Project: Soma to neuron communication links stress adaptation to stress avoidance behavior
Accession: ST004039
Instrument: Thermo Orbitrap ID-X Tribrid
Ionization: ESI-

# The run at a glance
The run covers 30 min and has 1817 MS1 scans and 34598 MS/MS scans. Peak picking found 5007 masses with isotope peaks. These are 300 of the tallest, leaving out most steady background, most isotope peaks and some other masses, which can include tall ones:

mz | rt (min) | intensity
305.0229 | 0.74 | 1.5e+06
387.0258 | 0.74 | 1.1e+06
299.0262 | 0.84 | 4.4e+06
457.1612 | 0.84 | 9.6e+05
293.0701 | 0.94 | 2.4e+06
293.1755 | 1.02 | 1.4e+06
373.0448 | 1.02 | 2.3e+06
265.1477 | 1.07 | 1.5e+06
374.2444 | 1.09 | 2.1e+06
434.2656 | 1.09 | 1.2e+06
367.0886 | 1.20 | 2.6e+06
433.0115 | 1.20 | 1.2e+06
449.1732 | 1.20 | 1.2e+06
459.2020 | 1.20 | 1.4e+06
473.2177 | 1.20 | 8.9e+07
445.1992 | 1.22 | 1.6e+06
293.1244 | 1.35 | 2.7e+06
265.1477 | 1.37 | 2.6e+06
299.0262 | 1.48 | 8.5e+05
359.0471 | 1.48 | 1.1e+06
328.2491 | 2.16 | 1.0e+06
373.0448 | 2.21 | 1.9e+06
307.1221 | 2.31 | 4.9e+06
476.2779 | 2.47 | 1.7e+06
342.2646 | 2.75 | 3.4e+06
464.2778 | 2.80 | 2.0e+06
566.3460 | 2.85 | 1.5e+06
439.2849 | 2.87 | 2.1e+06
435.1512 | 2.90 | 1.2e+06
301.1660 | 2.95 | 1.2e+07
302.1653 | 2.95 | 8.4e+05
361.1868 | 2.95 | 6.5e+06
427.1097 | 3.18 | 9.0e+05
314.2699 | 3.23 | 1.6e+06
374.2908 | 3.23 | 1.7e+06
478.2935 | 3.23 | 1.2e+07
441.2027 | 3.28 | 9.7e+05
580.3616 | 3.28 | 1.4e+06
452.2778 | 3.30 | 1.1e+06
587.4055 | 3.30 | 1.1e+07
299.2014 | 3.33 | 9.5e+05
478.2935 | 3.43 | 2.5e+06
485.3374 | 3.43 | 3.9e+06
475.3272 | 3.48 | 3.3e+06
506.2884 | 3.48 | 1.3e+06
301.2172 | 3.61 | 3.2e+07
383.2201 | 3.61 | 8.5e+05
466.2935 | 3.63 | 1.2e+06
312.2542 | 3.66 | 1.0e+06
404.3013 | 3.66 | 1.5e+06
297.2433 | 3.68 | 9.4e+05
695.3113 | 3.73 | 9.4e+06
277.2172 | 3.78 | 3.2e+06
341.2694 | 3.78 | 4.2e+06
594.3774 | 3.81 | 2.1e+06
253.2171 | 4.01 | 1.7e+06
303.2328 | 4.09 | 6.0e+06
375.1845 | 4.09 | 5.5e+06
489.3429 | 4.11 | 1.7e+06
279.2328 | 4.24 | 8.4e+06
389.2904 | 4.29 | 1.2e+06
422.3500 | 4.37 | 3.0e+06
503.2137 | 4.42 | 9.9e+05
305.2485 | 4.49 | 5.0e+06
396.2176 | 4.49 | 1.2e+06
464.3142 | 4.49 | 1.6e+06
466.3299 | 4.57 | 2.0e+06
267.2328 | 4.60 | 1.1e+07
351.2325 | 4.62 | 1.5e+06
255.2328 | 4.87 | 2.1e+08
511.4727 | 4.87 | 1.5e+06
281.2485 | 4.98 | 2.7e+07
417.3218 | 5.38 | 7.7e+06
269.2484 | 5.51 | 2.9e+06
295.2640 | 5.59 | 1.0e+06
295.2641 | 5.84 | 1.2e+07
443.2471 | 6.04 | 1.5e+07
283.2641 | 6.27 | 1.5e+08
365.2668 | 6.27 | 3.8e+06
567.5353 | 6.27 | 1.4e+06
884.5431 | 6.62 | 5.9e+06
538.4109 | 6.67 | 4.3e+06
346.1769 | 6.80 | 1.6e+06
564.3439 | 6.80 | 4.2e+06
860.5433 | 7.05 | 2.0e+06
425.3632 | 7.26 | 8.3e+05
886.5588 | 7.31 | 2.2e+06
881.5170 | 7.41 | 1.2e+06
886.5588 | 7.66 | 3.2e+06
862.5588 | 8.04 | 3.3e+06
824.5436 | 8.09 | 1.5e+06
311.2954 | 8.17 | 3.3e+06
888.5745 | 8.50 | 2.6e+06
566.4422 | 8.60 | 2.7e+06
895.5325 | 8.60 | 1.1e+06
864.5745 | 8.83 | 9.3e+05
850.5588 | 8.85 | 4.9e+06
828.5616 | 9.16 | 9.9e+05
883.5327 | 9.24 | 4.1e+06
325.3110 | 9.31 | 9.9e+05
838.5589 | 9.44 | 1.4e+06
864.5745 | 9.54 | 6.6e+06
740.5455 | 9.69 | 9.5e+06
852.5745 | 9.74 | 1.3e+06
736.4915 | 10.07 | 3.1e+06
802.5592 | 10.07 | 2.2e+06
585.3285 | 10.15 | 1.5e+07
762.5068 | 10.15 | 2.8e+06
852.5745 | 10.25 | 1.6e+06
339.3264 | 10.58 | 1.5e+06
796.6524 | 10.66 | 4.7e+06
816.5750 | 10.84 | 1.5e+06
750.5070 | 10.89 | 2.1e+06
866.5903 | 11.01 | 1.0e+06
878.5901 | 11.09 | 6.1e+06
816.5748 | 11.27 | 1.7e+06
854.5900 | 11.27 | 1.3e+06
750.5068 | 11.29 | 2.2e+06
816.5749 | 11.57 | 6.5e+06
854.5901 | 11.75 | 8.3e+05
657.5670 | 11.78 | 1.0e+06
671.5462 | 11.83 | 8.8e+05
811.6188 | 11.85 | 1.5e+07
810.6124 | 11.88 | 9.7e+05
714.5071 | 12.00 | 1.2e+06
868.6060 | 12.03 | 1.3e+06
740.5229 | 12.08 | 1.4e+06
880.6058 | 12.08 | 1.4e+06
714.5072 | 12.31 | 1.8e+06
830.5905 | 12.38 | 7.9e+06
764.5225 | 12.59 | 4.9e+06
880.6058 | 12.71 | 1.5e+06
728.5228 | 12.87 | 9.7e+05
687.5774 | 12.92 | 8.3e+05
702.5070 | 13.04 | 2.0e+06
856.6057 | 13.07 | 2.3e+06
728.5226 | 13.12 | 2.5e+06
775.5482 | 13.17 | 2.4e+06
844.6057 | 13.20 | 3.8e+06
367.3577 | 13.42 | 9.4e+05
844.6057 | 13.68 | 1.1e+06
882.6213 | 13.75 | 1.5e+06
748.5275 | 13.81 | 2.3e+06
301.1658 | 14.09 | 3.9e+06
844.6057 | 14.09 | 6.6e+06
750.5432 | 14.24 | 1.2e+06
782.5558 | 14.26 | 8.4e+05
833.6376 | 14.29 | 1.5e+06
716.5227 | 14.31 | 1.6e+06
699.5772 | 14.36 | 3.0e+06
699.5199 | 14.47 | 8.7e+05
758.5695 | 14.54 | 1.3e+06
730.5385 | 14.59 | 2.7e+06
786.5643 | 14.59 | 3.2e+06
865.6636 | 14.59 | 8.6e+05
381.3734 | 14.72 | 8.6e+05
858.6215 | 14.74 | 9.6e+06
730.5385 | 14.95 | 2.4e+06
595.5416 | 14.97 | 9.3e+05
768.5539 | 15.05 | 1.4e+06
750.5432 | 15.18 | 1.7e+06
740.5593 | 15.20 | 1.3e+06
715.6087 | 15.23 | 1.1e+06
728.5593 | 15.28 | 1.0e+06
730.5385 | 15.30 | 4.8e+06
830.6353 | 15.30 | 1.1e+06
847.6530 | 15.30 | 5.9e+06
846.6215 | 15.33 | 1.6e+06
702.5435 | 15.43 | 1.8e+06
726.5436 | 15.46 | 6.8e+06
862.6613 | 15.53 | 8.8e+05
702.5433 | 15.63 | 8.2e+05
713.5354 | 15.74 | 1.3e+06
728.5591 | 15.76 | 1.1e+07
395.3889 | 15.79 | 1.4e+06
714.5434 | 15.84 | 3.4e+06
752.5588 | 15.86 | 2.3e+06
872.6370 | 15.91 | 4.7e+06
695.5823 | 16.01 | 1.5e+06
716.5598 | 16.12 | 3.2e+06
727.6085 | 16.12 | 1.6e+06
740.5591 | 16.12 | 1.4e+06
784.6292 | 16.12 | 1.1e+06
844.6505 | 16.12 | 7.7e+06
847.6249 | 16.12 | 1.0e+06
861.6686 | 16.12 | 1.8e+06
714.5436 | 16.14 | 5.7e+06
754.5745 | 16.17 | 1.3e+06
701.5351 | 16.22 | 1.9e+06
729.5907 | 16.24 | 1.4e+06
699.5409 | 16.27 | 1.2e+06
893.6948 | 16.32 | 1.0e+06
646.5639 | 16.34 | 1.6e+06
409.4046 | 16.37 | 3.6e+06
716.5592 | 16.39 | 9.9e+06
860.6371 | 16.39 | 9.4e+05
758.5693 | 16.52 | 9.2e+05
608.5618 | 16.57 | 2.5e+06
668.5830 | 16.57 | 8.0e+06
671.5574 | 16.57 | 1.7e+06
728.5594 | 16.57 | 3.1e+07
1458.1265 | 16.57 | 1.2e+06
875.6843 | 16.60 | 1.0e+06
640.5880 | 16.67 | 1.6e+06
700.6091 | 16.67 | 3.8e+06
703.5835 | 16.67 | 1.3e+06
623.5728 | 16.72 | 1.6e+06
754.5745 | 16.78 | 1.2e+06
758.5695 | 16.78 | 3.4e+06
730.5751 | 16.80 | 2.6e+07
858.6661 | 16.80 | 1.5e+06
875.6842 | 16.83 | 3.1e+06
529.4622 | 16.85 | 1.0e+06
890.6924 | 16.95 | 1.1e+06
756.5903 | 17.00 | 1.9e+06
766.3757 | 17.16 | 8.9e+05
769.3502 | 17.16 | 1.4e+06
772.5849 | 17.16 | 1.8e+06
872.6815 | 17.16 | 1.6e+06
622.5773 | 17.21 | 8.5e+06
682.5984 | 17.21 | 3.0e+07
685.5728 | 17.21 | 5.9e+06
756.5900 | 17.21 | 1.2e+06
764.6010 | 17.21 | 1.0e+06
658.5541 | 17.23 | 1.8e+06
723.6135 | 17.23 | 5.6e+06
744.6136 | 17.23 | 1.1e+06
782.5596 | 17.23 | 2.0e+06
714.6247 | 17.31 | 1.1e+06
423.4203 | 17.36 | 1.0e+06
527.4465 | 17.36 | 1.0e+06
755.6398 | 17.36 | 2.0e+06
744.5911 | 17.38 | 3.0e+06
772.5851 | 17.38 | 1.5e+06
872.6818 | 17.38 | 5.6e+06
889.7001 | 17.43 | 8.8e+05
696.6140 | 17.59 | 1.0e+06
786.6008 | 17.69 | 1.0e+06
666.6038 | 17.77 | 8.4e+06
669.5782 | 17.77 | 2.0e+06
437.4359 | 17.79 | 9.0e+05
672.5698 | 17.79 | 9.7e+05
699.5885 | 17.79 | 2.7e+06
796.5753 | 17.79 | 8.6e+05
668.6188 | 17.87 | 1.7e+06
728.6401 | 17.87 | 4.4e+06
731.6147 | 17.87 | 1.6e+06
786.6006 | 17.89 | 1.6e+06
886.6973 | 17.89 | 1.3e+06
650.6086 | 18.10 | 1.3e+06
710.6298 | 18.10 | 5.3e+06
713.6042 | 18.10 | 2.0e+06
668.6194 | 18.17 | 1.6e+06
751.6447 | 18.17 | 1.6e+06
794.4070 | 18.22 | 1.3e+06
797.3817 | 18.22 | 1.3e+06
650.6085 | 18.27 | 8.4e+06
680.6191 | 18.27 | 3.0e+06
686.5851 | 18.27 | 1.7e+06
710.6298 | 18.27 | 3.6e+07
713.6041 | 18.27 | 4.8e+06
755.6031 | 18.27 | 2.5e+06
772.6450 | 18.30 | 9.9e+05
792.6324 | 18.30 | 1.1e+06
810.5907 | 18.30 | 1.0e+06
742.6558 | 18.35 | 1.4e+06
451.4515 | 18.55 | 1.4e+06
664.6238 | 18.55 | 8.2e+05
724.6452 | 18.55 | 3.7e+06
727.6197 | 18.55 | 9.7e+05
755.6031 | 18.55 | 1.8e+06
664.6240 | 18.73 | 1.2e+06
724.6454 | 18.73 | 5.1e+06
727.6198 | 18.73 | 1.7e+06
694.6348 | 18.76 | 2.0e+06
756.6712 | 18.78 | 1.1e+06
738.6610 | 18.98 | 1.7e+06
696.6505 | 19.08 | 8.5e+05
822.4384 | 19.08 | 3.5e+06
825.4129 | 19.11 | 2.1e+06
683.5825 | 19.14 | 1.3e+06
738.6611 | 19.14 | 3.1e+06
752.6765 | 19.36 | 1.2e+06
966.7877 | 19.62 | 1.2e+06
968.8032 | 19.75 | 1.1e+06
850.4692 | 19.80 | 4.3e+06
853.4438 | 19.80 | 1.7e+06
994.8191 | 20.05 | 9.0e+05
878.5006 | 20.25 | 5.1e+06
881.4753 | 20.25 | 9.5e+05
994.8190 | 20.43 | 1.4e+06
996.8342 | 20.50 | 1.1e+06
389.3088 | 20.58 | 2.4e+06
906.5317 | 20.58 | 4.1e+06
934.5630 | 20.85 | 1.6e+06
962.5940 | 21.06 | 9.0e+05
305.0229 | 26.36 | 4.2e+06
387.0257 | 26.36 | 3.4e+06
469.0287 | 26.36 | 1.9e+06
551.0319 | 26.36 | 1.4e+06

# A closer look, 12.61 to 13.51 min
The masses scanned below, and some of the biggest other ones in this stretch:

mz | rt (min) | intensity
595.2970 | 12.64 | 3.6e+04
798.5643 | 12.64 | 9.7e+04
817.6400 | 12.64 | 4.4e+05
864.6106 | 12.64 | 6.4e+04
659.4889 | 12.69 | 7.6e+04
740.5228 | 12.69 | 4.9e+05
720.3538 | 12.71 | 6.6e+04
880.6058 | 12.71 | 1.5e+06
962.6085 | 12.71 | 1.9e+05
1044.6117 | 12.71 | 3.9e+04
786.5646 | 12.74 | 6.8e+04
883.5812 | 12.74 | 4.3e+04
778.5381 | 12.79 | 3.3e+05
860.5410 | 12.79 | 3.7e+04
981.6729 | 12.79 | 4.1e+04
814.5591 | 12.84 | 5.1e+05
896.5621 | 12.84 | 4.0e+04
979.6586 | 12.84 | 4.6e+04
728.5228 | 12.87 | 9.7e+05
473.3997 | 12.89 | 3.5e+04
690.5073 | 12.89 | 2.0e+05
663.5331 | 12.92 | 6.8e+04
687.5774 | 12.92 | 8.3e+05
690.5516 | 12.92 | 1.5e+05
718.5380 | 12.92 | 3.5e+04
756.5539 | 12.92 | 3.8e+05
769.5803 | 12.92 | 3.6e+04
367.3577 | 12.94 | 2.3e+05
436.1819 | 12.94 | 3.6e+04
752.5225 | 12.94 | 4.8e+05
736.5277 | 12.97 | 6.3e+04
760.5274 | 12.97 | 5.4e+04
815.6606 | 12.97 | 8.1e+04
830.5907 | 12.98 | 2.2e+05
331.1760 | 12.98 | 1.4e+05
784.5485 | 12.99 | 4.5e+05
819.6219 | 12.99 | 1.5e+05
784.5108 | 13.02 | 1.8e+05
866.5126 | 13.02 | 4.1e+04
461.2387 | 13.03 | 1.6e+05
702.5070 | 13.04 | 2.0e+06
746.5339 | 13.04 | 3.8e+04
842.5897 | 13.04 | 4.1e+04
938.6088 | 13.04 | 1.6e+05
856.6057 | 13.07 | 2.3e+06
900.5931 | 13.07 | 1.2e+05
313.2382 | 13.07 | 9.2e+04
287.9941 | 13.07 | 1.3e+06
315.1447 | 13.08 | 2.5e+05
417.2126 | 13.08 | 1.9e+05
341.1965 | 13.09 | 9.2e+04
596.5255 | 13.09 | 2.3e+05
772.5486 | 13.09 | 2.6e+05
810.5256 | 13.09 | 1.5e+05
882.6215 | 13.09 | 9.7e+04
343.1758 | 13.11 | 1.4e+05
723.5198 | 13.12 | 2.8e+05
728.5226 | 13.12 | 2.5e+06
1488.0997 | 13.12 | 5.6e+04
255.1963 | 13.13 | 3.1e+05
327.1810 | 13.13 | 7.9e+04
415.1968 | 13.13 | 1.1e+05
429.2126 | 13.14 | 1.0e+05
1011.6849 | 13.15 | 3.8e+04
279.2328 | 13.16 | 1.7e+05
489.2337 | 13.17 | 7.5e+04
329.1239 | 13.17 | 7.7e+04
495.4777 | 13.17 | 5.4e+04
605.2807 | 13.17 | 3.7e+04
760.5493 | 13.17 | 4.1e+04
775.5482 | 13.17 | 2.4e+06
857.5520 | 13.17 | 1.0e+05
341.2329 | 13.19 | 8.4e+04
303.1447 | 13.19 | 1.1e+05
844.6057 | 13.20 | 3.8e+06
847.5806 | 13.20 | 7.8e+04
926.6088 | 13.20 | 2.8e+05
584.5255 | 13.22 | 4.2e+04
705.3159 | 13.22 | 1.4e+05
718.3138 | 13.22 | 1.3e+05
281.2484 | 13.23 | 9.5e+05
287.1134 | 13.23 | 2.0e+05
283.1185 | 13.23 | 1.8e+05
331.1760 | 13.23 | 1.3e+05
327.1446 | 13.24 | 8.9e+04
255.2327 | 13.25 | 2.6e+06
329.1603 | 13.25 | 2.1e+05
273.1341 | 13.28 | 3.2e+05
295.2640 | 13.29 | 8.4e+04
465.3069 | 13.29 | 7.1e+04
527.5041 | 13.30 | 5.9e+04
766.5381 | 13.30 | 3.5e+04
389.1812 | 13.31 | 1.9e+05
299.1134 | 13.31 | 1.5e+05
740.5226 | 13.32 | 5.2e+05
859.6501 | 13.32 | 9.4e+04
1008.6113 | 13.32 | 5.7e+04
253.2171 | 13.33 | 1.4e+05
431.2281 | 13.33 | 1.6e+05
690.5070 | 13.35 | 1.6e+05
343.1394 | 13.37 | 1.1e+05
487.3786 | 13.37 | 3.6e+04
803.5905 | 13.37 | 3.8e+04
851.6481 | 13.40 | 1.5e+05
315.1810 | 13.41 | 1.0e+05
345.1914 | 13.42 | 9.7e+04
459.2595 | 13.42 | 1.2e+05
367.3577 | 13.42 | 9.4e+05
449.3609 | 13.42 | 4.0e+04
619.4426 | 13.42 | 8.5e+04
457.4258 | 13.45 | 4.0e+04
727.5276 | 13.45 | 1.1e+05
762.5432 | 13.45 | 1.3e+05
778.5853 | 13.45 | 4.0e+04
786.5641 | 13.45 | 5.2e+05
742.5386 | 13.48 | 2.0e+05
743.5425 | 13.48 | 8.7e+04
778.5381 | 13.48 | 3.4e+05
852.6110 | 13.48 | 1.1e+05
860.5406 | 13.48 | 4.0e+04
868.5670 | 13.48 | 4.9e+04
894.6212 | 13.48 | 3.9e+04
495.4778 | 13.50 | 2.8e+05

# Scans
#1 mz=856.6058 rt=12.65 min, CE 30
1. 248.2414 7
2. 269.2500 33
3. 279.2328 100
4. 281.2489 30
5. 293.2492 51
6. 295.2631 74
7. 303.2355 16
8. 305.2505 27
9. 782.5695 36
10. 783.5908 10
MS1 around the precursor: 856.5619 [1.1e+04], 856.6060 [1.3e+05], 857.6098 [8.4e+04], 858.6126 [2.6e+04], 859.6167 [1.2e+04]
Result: phosphatidylcholine; PC 37:3; C45H84NO8P; [M+CH3COO]-.
Peaks:
- 279.2328 C18H31O2-
- 281.2489 C18H33O2-
- 293.2492 C19H33O2-
- 782.5695 C44H81NO8P- (loss of C3H6O2)
- 783.5908 C45H84O8P- (loss of C2H3NO2)

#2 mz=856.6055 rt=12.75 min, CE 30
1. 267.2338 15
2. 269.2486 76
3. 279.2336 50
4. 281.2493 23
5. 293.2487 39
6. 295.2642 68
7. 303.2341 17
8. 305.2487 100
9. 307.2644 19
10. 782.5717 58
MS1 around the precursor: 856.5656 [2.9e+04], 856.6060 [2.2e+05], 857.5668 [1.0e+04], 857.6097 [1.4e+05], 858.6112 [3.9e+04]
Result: Level 3: PC 37:3 | C45H84NO8P | [M+CH3COO]-.
Peaks:
- 267.2338 C17H31O2-
- 269.2486 C17H33O2-
- 279.2336 C18H31O2-
- 281.2493 C18H33O2-
- 293.2487 C19H33O2-
- 295.2642 C19H35O2-
- 305.2487 C20H33O2-
- 307.2644 C20H35O2-
- 782.5717 C44H81NO8P- (loss of C3H6O2)

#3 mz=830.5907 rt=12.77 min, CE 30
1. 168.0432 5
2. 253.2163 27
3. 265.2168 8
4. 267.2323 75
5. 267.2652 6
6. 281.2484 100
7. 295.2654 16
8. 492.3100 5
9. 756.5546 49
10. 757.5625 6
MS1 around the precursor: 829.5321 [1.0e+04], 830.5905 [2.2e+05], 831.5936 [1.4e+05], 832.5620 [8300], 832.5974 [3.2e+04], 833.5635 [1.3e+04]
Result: phosphatidylcholine; PC 17:1_18:1; C43H82NO8P; [M+CH3COO]-.
Peaks:
- 168.0432 C4H11NO4P-
- 253.2163 C16H29O2-
- 265.2168 C17H29O2-
- 267.2323 C17H31O2-
- 281.2484 C18H33O2-
- 492.3100 C24H47NO7P-
- 756.5546 C42H79NO8P- (loss of C3H6O2)

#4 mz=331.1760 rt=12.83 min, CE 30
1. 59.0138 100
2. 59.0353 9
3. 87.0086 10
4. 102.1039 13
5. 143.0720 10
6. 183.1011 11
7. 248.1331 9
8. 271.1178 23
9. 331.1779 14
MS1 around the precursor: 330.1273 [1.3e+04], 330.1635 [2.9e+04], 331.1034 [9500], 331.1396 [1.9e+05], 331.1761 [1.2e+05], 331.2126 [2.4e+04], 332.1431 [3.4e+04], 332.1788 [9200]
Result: Composition C16H27O7-; not identified further.
Peaks:
- 59.0138 C2H3O2-
- 87.0086 C3H3O3-
- 143.0720 C7H11O3-
- 271.1178 C13H19O6- (loss of C3H8O)
- 331.1779 precursor

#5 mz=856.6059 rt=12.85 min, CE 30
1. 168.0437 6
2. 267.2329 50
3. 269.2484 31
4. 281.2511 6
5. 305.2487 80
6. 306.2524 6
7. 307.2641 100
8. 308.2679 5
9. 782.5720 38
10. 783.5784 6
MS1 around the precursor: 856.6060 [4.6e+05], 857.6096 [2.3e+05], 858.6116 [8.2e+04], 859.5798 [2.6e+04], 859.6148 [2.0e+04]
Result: Fragments are those of a phosphatidylcholine. Mass fits PC 37:3, C45H84NO8P, as [M+CH3COO]-.
Peaks:
- 168.0437 C4H11NO4P-
- 267.2329 C17H31O2-
- 269.2484 C17H33O2-
- 305.2487 C20H33O2-
- 307.2641 C20H35O2-
- 782.5720 C44H81NO8P- (loss of C3H6O2)

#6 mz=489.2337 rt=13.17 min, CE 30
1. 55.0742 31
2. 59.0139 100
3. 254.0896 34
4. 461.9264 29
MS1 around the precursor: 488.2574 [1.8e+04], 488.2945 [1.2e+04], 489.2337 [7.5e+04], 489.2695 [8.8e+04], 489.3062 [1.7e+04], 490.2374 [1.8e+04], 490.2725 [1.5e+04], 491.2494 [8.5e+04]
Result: Ion formula probably C23H37O11-. This scan alone may not settle the call. The spectrum may be mixed.
Peaks:
- 59.0139 C2H3O2-

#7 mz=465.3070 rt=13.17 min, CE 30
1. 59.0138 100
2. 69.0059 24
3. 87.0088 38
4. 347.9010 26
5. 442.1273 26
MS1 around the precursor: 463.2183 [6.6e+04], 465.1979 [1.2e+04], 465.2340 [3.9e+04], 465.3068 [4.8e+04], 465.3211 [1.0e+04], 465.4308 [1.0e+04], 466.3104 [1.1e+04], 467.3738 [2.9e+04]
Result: Ranked ion formulas (unconfirmed): C23H45O9-, score 0.18. The spectrum may be mixed.

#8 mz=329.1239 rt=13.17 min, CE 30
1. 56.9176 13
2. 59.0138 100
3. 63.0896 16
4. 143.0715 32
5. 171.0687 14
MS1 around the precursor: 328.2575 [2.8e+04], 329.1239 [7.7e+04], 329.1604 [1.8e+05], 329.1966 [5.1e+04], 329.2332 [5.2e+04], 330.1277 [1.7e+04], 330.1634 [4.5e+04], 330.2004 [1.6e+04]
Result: Ion formula probably C15H21O8-. The spectrum may be mixed.
Peaks:
- 59.0138 C2H3O2-
- 143.0715 C7H11O3-

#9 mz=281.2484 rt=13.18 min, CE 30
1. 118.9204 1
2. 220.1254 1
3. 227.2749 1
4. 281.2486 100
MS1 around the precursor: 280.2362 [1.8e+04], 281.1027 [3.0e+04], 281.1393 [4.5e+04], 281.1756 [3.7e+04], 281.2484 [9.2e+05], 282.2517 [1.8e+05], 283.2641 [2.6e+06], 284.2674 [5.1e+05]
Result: Ion formula probably C18H33O2-. Possibly formed in the source.

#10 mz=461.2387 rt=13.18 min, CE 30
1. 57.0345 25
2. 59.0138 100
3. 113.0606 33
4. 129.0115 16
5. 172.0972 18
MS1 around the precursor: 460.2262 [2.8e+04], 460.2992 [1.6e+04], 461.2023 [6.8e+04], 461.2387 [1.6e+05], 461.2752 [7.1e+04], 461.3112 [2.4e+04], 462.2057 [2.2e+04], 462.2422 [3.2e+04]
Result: Ion formula probably C22H37O10-.
Peaks:
- 57.0345 C3H5O-
- 59.0138 C2H3O2-
- 113.0606 C6H9O2-

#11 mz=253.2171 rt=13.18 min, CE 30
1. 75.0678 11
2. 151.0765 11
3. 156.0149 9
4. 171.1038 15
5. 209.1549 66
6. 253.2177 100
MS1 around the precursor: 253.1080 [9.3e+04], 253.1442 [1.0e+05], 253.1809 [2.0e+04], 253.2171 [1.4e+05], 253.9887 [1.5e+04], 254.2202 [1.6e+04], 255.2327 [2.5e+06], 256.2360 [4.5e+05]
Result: Ion formula probably C16H29O2-. Possibly formed in the source. The spectrum may be mixed.
Peaks:
- 209.1549 C13H21O2- (loss of C3H8)
- 253.2177 precursor

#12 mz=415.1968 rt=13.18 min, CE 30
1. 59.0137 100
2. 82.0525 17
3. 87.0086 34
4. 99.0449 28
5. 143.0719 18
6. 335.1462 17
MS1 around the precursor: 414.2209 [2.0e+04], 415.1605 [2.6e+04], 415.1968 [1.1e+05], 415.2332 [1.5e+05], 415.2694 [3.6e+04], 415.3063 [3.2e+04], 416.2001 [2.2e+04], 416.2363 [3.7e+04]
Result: Ion formula probably C20H31O9-. The spectrum may be mixed.
Peaks:
- 59.0137 C2H3O2-
- 87.0086 C3H3O3-
- 99.0449 C5H7O2-
- 143.0719 C7H11O3-

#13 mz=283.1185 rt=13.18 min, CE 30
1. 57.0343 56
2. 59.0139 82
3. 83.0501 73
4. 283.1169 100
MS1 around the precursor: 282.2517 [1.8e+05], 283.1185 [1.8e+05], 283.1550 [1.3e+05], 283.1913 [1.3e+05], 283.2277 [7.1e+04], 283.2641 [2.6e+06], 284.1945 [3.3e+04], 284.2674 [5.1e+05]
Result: Composition C14H19O6-; not identified further. This scan alone may not settle the call. The spectrum may be mixed.
Peaks:
- 57.0343 C3H5O-
- 59.0139 C2H3O2-
- 83.0501 C5H7O-
- 283.1169 precursor

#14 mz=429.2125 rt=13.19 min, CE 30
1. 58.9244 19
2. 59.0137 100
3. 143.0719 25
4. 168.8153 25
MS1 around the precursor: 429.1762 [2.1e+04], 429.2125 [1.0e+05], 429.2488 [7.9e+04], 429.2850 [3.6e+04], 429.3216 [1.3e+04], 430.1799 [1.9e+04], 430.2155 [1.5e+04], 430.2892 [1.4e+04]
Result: Composition C21H33O9-; not identified further. This scan alone may not settle the call. The spectrum may be mixed.
Peaks:
- 59.0137 C2H3O2-
- 143.0719 C7H11O3-

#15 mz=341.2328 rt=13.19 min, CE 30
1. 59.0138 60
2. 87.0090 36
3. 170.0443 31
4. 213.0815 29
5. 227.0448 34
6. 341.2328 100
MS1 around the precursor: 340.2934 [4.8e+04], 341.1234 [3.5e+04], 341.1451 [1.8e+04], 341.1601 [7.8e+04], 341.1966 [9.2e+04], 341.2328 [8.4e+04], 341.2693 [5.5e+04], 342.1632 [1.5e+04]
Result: Ion formula probably C19H33O5-. The spectrum may be mixed.
Peaks:
- 59.0138 C2H3O2-
- 87.0090 C3H3O3-
- 341.2328 precursor

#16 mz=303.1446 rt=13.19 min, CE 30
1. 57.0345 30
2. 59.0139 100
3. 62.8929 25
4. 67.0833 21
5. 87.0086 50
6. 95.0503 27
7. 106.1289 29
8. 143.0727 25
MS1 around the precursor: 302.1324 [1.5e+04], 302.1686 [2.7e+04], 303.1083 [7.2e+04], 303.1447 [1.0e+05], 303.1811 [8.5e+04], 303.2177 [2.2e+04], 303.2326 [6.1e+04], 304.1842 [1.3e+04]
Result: Ion formula probably C14H23O7-. The spectrum may be mixed.
Peaks:
- 57.0345 C3H5O-
- 59.0139 C2H3O2-
- 87.0086 C3H3O3-
- 95.0503 C6H7O-

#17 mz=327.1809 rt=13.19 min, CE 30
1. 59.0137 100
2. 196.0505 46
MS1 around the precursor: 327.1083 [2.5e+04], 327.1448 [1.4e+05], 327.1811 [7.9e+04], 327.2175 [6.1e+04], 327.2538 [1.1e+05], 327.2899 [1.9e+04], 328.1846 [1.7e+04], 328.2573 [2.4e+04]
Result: Ion formula probably C17H27O6-. This scan alone may not settle the call. The spectrum may be mixed.
Peaks:
- 59.0137 C2H3O2-

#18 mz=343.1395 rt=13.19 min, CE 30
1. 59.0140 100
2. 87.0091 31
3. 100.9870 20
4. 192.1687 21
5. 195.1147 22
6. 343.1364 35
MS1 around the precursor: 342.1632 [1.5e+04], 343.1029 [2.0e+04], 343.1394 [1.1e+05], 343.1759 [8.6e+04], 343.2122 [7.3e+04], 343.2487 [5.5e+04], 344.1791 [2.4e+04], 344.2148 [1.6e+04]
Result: Ion formula probably C16H23O8-. The spectrum may be mixed.
Peaks:
- 59.0140 C2H3O2-
- 87.0091 C3H3O3-
- 343.1364 precursor

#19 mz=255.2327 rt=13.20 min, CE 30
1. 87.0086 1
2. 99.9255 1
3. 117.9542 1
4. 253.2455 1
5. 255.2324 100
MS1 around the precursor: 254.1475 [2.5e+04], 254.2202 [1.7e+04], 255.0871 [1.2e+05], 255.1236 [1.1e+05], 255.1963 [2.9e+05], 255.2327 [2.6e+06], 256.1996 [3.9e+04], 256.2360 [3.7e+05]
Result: Ion formula probably C16H31O2-. This scan alone may not settle the call.

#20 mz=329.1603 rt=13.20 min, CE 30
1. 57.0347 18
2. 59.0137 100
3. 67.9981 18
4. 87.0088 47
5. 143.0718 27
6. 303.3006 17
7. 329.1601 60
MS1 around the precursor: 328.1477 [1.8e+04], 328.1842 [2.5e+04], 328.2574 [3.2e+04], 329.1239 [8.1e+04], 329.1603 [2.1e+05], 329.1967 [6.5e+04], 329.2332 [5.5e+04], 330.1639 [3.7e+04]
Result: Ion formula probably C16H25O7-. This scan alone may not settle the call.
Peaks:
- 57.0347 C3H5O-
- 59.0137 C2H3O2-
- 87.0088 C3H3O3-
- 143.0718 C7H11O3-
- 329.1601 precursor

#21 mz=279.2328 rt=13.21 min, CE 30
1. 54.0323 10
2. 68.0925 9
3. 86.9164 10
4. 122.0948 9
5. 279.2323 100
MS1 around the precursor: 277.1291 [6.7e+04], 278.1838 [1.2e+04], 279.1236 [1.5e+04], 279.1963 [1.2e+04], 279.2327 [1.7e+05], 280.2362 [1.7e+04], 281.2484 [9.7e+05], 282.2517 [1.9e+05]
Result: Ion formula probably C18H31O2-. This scan alone may not settle the call.

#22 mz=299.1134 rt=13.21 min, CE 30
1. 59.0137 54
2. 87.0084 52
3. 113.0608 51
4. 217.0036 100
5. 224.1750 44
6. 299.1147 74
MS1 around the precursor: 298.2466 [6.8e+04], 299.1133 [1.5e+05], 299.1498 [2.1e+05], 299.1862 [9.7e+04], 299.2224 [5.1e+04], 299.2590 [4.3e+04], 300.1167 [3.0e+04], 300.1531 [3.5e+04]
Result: Ion formula probably C14H19O7-. This scan alone may not settle the call. The spectrum may be mixed.
Peaks:
- 59.0137 C2H3O2-
- 87.0084 C3H3O3-
- 113.0608 C6H9O2-
- 299.1147 precursor

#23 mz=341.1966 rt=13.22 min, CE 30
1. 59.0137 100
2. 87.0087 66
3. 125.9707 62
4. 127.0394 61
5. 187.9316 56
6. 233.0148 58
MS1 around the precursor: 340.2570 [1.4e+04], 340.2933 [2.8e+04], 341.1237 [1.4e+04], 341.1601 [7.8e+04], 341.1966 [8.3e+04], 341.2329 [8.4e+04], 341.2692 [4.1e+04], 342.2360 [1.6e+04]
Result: Ion formula probably C18H29O6-. The spectrum may be mixed.
Peaks:
- 59.0137 C2H3O2-
- 87.0087 C3H3O3-
- 127.0394 C6H7O3-

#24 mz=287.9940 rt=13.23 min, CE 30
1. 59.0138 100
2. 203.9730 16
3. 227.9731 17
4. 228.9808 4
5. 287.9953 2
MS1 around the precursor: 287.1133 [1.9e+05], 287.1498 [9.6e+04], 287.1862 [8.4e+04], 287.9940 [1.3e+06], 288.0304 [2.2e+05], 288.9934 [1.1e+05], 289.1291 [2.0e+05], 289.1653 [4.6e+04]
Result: Ranked ion formulas (unconfirmed): C8H8N3O5P2-, score 0.67. The first would be C8H9N3O5P2 as [M-H]-. Under C8H8N3O5P2-: assigned product ions: 227.9731 C6H4N3O3P2-, 203.9730 C4H4N3O3P2-, 59.0138 C2H3O2-. Precursor loses C2H4O2 to 227.9731.

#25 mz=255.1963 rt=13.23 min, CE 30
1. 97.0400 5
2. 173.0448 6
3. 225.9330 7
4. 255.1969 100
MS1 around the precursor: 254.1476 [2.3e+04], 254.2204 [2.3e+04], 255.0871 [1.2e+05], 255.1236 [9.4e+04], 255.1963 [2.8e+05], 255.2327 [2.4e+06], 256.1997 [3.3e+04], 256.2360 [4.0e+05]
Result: Composition C15H27O3-; not identified further. This scan alone may not settle the call. The spectrum may be mixed.

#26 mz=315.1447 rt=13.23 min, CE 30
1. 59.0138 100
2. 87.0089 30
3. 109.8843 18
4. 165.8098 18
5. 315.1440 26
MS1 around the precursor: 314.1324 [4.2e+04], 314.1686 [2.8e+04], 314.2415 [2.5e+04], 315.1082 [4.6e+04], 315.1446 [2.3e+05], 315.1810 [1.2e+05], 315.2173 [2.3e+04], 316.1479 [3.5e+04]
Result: Ion formula probably C15H23O7-.
Peaks:
- 59.0138 C2H3O2-
- 87.0089 C3H3O3-
- 315.1440 precursor

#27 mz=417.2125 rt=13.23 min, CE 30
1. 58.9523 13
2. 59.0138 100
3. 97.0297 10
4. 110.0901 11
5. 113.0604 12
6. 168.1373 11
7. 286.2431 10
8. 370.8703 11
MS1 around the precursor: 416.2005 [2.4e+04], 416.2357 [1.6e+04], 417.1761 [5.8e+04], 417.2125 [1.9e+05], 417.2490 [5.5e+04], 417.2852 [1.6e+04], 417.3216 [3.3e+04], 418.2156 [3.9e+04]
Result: Ion formula probably C20H33O9-.
Peaks:
- 59.0138 C2H3O2-
- 97.0297 C5H5O2-
- 113.0604 C6H9O2-

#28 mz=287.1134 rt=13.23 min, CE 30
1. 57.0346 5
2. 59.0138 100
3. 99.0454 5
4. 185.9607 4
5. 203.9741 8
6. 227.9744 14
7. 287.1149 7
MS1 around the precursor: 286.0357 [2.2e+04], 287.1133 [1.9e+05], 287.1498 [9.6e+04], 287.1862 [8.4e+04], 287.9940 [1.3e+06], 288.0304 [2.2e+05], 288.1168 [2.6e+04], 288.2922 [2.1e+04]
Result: Ion formula probably C13H19O7-. The spectrum may be mixed.
Peaks:
- 57.0346 C3H5O-
- 59.0138 C2H3O2-
- 99.0454 C5H7O2-
- 287.1149 precursor

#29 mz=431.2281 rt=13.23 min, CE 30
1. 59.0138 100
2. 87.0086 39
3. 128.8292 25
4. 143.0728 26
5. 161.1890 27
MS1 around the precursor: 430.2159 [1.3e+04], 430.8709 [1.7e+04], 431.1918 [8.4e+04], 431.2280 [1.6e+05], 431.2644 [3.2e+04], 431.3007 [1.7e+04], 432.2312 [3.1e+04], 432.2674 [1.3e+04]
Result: Ion formula probably C21H35O9-.
Peaks:
- 59.0138 C2H3O2-
- 87.0086 C3H3O3-

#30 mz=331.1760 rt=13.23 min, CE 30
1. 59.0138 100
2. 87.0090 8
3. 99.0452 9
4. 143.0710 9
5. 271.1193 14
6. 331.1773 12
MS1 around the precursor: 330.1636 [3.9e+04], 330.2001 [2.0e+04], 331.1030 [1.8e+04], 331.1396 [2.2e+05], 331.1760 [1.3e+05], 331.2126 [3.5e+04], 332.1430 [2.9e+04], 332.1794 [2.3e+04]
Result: Composition C16H27O7-; not identified further. This scan alone may not settle the call. The spectrum may be mixed.
Peaks:
- 59.0138 C2H3O2-
- 87.0090 C3H3O3-
- 99.0452 C5H7O2-
- 143.0710 C7H11O3-
- 271.1193 C13H19O6- (loss of C3H8O)
- 331.1773 precursor

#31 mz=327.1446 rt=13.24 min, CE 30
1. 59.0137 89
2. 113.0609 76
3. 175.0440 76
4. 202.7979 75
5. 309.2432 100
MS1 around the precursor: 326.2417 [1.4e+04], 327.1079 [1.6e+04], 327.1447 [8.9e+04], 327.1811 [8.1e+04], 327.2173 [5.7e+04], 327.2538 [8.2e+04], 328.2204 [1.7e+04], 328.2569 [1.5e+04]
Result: Ion formula probably C16H23O7-. This scan alone may not settle the call. The spectrum may be mixed.

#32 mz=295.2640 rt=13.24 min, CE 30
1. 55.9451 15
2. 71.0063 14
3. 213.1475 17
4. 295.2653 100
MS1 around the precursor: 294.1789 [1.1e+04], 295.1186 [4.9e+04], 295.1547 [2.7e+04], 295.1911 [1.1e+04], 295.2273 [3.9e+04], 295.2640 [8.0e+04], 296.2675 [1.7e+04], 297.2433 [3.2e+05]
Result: Composition C19H35O2-; not identified further. This scan alone may not settle the call. The spectrum may be mixed.

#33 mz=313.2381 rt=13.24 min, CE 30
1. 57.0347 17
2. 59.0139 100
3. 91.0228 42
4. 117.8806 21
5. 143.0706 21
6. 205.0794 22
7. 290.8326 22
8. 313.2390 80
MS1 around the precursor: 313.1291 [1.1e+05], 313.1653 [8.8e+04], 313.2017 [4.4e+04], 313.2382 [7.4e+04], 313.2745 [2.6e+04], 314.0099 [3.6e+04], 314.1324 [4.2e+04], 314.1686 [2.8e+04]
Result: Ion formula probably C18H33O4-. The spectrum may be mixed.
Peaks:
- 57.0347 C3H5O-
- 59.0139 C2H3O2-
- 143.0706 C7H11O3-
- 313.2390 precursor

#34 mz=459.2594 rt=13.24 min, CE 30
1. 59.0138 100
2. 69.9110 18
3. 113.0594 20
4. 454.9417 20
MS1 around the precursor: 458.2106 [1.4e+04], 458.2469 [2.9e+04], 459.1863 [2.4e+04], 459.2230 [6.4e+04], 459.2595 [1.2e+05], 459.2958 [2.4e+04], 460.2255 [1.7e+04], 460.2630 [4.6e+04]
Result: Composition C23H39O9-; not identified further. This scan alone may not settle the call.
Peaks:
- 59.0138 C2H3O2-

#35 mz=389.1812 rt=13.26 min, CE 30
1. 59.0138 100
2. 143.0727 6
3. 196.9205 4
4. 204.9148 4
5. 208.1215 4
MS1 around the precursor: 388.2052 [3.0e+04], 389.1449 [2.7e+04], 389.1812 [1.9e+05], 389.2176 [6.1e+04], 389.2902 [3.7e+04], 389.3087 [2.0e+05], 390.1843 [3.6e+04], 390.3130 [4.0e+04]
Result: Composition C18H29O9-; not identified further.
Peaks:
- 59.0138 C2H3O2-

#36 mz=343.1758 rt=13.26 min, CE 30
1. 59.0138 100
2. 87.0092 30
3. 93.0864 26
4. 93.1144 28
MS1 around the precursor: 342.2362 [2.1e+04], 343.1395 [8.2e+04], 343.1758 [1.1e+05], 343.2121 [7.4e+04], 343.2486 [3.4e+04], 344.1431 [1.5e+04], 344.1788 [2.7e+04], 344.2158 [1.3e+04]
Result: Composition C17H27O7-; not identified further.
Peaks:
- 59.0138 C2H3O2-
- 87.0092 C3H3O3-

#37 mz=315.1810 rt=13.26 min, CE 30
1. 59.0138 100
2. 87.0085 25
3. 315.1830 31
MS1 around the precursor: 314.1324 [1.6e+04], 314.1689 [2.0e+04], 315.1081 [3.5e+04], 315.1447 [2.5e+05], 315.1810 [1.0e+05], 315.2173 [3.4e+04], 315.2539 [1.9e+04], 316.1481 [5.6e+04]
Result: Composition C16H27O6-; not identified further.
Peaks:
- 59.0138 C2H3O2-
- 87.0085 C3H3O3-
- 315.1830 precursor

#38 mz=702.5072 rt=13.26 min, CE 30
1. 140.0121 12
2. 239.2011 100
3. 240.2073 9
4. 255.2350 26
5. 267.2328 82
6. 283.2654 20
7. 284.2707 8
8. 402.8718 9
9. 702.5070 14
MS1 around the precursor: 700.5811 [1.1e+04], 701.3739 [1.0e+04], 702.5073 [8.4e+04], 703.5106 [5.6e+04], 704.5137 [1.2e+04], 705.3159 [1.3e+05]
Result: Level 3: PE 15:1_18:0 | C38H74NO8P | [M-H]-.
Peaks:
- 140.0121 C2H7NO4P-
- 239.2011 C15H27O2-
- 267.2328 C17H31O2-
- 702.5070 precursor

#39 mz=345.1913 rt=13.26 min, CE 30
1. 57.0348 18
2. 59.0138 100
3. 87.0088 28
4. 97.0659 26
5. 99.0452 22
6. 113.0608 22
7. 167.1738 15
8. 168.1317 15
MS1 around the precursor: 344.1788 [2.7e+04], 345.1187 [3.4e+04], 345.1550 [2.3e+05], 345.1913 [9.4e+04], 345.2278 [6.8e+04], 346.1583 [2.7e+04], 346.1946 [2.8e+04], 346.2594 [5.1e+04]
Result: Composition C17H29O7-; not identified further.
Peaks:
- 57.0348 C3H5O-
- 59.0138 C2H3O2-
- 87.0088 C3H3O3-
- 97.0659 C6H9O-
- 99.0452 C5H7O2-
- 113.0608 C6H9O2-

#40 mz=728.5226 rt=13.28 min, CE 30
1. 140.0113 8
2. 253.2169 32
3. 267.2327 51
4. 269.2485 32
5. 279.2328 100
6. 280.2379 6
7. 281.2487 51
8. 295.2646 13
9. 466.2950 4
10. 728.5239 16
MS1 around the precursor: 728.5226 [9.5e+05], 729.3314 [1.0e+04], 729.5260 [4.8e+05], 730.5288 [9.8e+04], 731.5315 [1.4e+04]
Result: phosphatidylethanolamine; PE 35:2; C40H76NO8P; [M-H]-.
Peaks:
- 140.0113 C2H7NO4P-
- 253.2169 C16H29O2-
- 267.2327 C17H31O2-
- 269.2485 C17H33O2-
- 279.2328 C18H31O2-
- 281.2487 C18H33O2-
- 295.2646 C19H35O2-
- 466.2950 C22H45NO7P-
- 728.5239 precursor

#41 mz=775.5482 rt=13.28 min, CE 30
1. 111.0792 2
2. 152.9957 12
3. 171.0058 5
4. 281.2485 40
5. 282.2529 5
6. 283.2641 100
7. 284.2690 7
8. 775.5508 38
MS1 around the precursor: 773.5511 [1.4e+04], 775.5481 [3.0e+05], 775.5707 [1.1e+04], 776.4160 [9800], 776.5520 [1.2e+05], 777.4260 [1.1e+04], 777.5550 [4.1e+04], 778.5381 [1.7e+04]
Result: PG 18:0_18:1, C42H81O10P, [M-H]-; phosphatidylglycerol (or its isomer BMP) by its class-specific fragments.
Peaks:
- 152.9957 C3H6O5P-
- 171.0058 C3H8O6P-
- 281.2485 C18H33O2-
- 283.2641 C18H35O2-
- 775.5508 precursor

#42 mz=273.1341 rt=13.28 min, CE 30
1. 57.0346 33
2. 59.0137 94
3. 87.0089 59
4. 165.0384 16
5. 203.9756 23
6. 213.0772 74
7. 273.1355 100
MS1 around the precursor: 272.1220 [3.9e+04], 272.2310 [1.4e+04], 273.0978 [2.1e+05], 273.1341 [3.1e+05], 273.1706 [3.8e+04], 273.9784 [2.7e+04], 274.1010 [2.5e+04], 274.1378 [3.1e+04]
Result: Composition C13H21O6-; not identified further.
Peaks:
- 57.0346 C3H5O-
- 59.0137 C2H3O2-
- 87.0089 C3H3O3-
- 213.0772 C10H13O5- (loss of C3H8O)
- 273.1355 precursor

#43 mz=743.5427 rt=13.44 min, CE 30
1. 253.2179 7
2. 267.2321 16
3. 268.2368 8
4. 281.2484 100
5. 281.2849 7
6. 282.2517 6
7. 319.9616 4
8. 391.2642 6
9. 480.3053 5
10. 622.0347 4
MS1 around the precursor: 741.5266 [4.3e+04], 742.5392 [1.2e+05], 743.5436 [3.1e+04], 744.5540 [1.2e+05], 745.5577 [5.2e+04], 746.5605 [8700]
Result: Tentatively the lipid PE 36:2 (C41H78NO8P, [M-H]-). The selected precursor is its M+1 isotope peak.

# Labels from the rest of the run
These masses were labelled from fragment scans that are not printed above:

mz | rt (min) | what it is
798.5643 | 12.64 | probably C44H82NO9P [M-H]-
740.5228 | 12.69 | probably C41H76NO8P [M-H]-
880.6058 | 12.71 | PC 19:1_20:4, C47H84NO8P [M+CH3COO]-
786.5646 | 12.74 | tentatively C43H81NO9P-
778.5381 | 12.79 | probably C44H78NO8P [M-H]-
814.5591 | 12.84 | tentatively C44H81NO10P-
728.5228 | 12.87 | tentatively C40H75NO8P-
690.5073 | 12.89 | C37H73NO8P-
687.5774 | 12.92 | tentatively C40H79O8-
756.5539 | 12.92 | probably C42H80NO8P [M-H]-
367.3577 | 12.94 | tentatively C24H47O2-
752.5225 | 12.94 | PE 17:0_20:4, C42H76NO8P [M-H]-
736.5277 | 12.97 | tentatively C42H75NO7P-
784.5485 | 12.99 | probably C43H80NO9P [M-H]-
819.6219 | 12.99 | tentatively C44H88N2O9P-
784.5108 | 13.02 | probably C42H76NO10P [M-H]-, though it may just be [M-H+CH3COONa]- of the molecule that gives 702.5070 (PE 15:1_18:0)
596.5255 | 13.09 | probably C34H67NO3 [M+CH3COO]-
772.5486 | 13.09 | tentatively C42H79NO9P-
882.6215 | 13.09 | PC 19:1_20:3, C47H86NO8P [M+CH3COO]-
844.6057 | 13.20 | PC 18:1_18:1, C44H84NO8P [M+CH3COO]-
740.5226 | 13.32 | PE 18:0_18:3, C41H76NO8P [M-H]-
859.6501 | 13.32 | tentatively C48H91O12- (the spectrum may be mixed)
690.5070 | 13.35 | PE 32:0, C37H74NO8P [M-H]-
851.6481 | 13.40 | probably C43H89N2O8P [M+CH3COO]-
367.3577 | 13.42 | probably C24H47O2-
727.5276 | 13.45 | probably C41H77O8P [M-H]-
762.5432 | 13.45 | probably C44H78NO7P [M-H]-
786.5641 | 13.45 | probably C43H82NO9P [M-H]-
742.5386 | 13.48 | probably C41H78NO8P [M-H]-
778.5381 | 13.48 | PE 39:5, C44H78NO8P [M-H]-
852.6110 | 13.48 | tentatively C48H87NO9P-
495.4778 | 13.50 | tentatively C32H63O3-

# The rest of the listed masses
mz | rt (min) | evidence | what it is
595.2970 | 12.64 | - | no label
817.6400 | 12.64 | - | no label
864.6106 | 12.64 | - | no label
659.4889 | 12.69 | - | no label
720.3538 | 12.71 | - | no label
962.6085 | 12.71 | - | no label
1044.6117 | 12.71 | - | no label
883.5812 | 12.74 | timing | probably [M+NO3]- of the molecule that gives 880.6058 (PC 19:1_20:4)
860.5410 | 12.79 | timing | probably [M-H+CH3COONa]- of the molecule that gives 778.5381 (C44H78NO8P)
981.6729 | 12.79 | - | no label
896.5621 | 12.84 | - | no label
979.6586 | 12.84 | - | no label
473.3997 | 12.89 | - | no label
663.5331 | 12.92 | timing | probably [M+Cl]- of the molecule that gives 687.5774 (tentatively C38H76O6)
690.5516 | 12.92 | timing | probably [M+NO3]- of the molecule that gives 687.5774 (tentatively C38H76O6)
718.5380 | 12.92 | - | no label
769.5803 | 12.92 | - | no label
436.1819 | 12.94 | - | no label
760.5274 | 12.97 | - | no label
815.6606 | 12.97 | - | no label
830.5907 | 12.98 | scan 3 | PC 17:1_18:1, C43H82NO8P [M+CH3COO]-
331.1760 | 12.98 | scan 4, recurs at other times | C16H27O7- (perhaps background, or a peak's tail)
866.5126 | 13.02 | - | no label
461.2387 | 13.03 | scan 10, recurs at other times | tentatively C22H37O10- (perhaps background, or a peak's tail)
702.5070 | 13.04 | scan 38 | PE 15:1_18:0, C38H74NO8P [M-H]-
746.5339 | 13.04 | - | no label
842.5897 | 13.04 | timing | probably [M+HCOO]- of the molecule that gives 856.6057 (PC 37:3)
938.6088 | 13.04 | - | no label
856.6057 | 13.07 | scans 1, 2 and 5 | PC 37:3, C45H84NO8P [M+CH3COO]-
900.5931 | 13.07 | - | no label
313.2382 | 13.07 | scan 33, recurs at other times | tentatively C18H33O4- (the spectrum may be mixed) (perhaps background, or a peak's tail)
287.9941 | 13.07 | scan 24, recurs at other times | no label (perhaps background, or a peak's tail)
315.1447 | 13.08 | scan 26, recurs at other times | tentatively C15H23O7- (perhaps background, or a peak's tail)
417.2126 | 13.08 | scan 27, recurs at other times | tentatively C20H33O9- (perhaps background, or a peak's tail)
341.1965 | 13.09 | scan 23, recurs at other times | tentatively C18H29O6- (the spectrum may be mixed) (perhaps background, or a peak's tail)
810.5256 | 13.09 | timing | probably [M-H+CH3COONa]- of the molecule that gives 728.5226 (PE 35:2)
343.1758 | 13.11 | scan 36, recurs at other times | C17H27O7- (perhaps background, or a peak's tail)
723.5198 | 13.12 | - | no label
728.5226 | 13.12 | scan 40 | PE 35:2, C40H76NO8P [M-H]-
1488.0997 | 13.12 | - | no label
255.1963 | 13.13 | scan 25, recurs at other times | probably C15H27O3- (the spectrum may be mixed) (perhaps background, or a peak's tail)
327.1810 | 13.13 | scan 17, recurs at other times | tentatively C17H27O6- (the spectrum may be mixed) (perhaps background, or a peak's tail)
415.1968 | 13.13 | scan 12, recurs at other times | tentatively C20H31O9- (the spectrum may be mixed) (perhaps background, or a peak's tail)
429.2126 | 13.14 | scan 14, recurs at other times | probably C21H33O9- (the spectrum may be mixed) (perhaps background, or a peak's tail)
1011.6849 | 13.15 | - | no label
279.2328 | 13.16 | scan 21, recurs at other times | tentatively C18H31O2- (perhaps background, or a peak's tail)
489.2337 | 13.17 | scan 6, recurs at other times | tentatively C23H37O11- (the spectrum may be mixed) (perhaps background, or a peak's tail)
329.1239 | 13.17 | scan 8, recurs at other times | tentatively C15H21O8- (the spectrum may be mixed) (perhaps background, or a peak's tail)
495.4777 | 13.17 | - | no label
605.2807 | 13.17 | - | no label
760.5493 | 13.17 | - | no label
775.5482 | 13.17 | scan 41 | PG 18:0_18:1 or its isomer BMP, C42H81O10P [M-H]-
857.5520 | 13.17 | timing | probably [M-H+CH3COONa]- of the molecule that gives 775.5482 (PG 18:0_18:1 or its isomer BMP)
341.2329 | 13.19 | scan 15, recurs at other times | tentatively C19H33O5- (the spectrum may be mixed) (perhaps background, or a peak's tail)
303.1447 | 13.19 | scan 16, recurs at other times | tentatively C14H23O7- (the spectrum may be mixed) (perhaps background, or a peak's tail)
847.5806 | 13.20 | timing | probably [M+NO3]- of the molecule that gives 844.6057 (PC 18:1_18:1)
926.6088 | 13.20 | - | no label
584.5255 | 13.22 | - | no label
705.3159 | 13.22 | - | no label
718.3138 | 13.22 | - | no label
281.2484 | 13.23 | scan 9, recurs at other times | tentatively C18H33O2- (perhaps background, or a peak's tail)
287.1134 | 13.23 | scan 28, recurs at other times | tentatively C13H19O7- (the spectrum may be mixed) (perhaps background, or a peak's tail)
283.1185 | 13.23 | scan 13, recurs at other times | probably C14H19O6- (the spectrum may be mixed) (perhaps background, or a peak's tail)
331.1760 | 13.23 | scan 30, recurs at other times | probably C16H27O7- (the spectrum may be mixed) (perhaps background, or a peak's tail)
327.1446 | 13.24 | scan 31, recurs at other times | tentatively C16H23O7- (the spectrum may be mixed) (perhaps background, or a peak's tail)
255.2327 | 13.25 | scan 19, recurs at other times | tentatively C16H31O2- (perhaps background, or a peak's tail)
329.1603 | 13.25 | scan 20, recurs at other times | tentatively C16H25O7- (perhaps background, or a peak's tail)
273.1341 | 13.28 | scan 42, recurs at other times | C13H21O6- (perhaps background, or a peak's tail)
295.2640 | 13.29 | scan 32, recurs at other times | probably C19H35O2- (the spectrum may be mixed) (perhaps background, or a peak's tail)
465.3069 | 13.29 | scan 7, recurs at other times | no label (perhaps background, or a peak's tail)
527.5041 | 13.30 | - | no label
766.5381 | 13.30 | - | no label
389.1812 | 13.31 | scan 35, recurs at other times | C18H29O9- (perhaps background, or a peak's tail)
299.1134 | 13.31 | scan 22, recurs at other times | tentatively C14H19O7- (the spectrum may be mixed) (perhaps background, or a peak's tail)
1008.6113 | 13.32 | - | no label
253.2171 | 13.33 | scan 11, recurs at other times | tentatively C16H29O2- (the spectrum may be mixed) (perhaps background, or a peak's tail)
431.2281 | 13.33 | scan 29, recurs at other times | tentatively C21H35O9- (perhaps background, or a peak's tail)
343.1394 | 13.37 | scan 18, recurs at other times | tentatively C16H23O8- (the spectrum may be mixed) (perhaps background, or a peak's tail)
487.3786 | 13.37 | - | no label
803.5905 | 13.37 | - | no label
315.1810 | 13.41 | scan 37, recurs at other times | C16H27O6- (perhaps background, or a peak's tail)
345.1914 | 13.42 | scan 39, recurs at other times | C17H29O7- (perhaps background, or a peak's tail)
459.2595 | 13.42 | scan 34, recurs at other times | probably C23H39O9- (perhaps background, or a peak's tail)
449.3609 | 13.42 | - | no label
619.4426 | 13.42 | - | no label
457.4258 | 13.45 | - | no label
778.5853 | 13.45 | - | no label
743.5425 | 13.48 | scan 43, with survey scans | probably an isotope peak of 742.5386
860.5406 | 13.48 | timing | probably [M-H+CH3COONa]- of the molecule that gives 778.5381 (PE 39:5)
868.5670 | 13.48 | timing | probably [M-H+CH3COONa]- of the molecule that gives 786.5641 (C43H82NO9P)
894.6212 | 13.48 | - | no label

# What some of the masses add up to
- At 12.71 min, 2 masses probably come from one molecule, PC 19:1_20:4 (C47H84NO8P): 880.6058 [M+CH3COO]- and 883.5812 [M+NO3]-.
- At 12.79 min, 2 masses probably come from one molecule, C44H78NO8P: 778.5381 [M-H]- and 860.5410 [M-H+CH3COONa]-.
- At 12.92 min, 3 masses probably come from one molecule, C38H76O6: 687.5774 [M+CH3COO]-, 663.5331 [M+Cl]- and 690.5516 [M+NO3]-.
- At 13.07 min, 2 masses probably come from one molecule, PC 37:3 (C45H84NO8P): 856.6057 [M+CH3COO]- and 842.5897 [M+HCOO]-.
- At 13.12 min, 2 masses probably come from one molecule, PE 35:2 (C40H76NO8P): 728.5226 [M-H]- and 810.5256 [M-H+CH3COONa]-.
- At 13.17 min, 2 masses probably come from one molecule, PG 18:0_18:1 or its isomer BMP (C42H81O10P): 775.5482 [M-H]- and 857.5520 [M-H+CH3COONa]-.
- At 13.20 min, 2 masses probably come from one molecule, PC 18:1_18:1 (C44H84NO8P): 844.6057 [M+CH3COO]- and 847.5806 [M+NO3]-.
- At 13.45 min, 2 masses probably come from one molecule, C43H82NO9P: 786.5641 [M-H]- and 868.5670 [M-H+CH3COONa]-.
- At 13.48 min, 2 masses probably come from one molecule, PE 39:5 (C44H78NO8P): 778.5381 [M-H]- and 860.5406 [M-H+CH3COONa]-.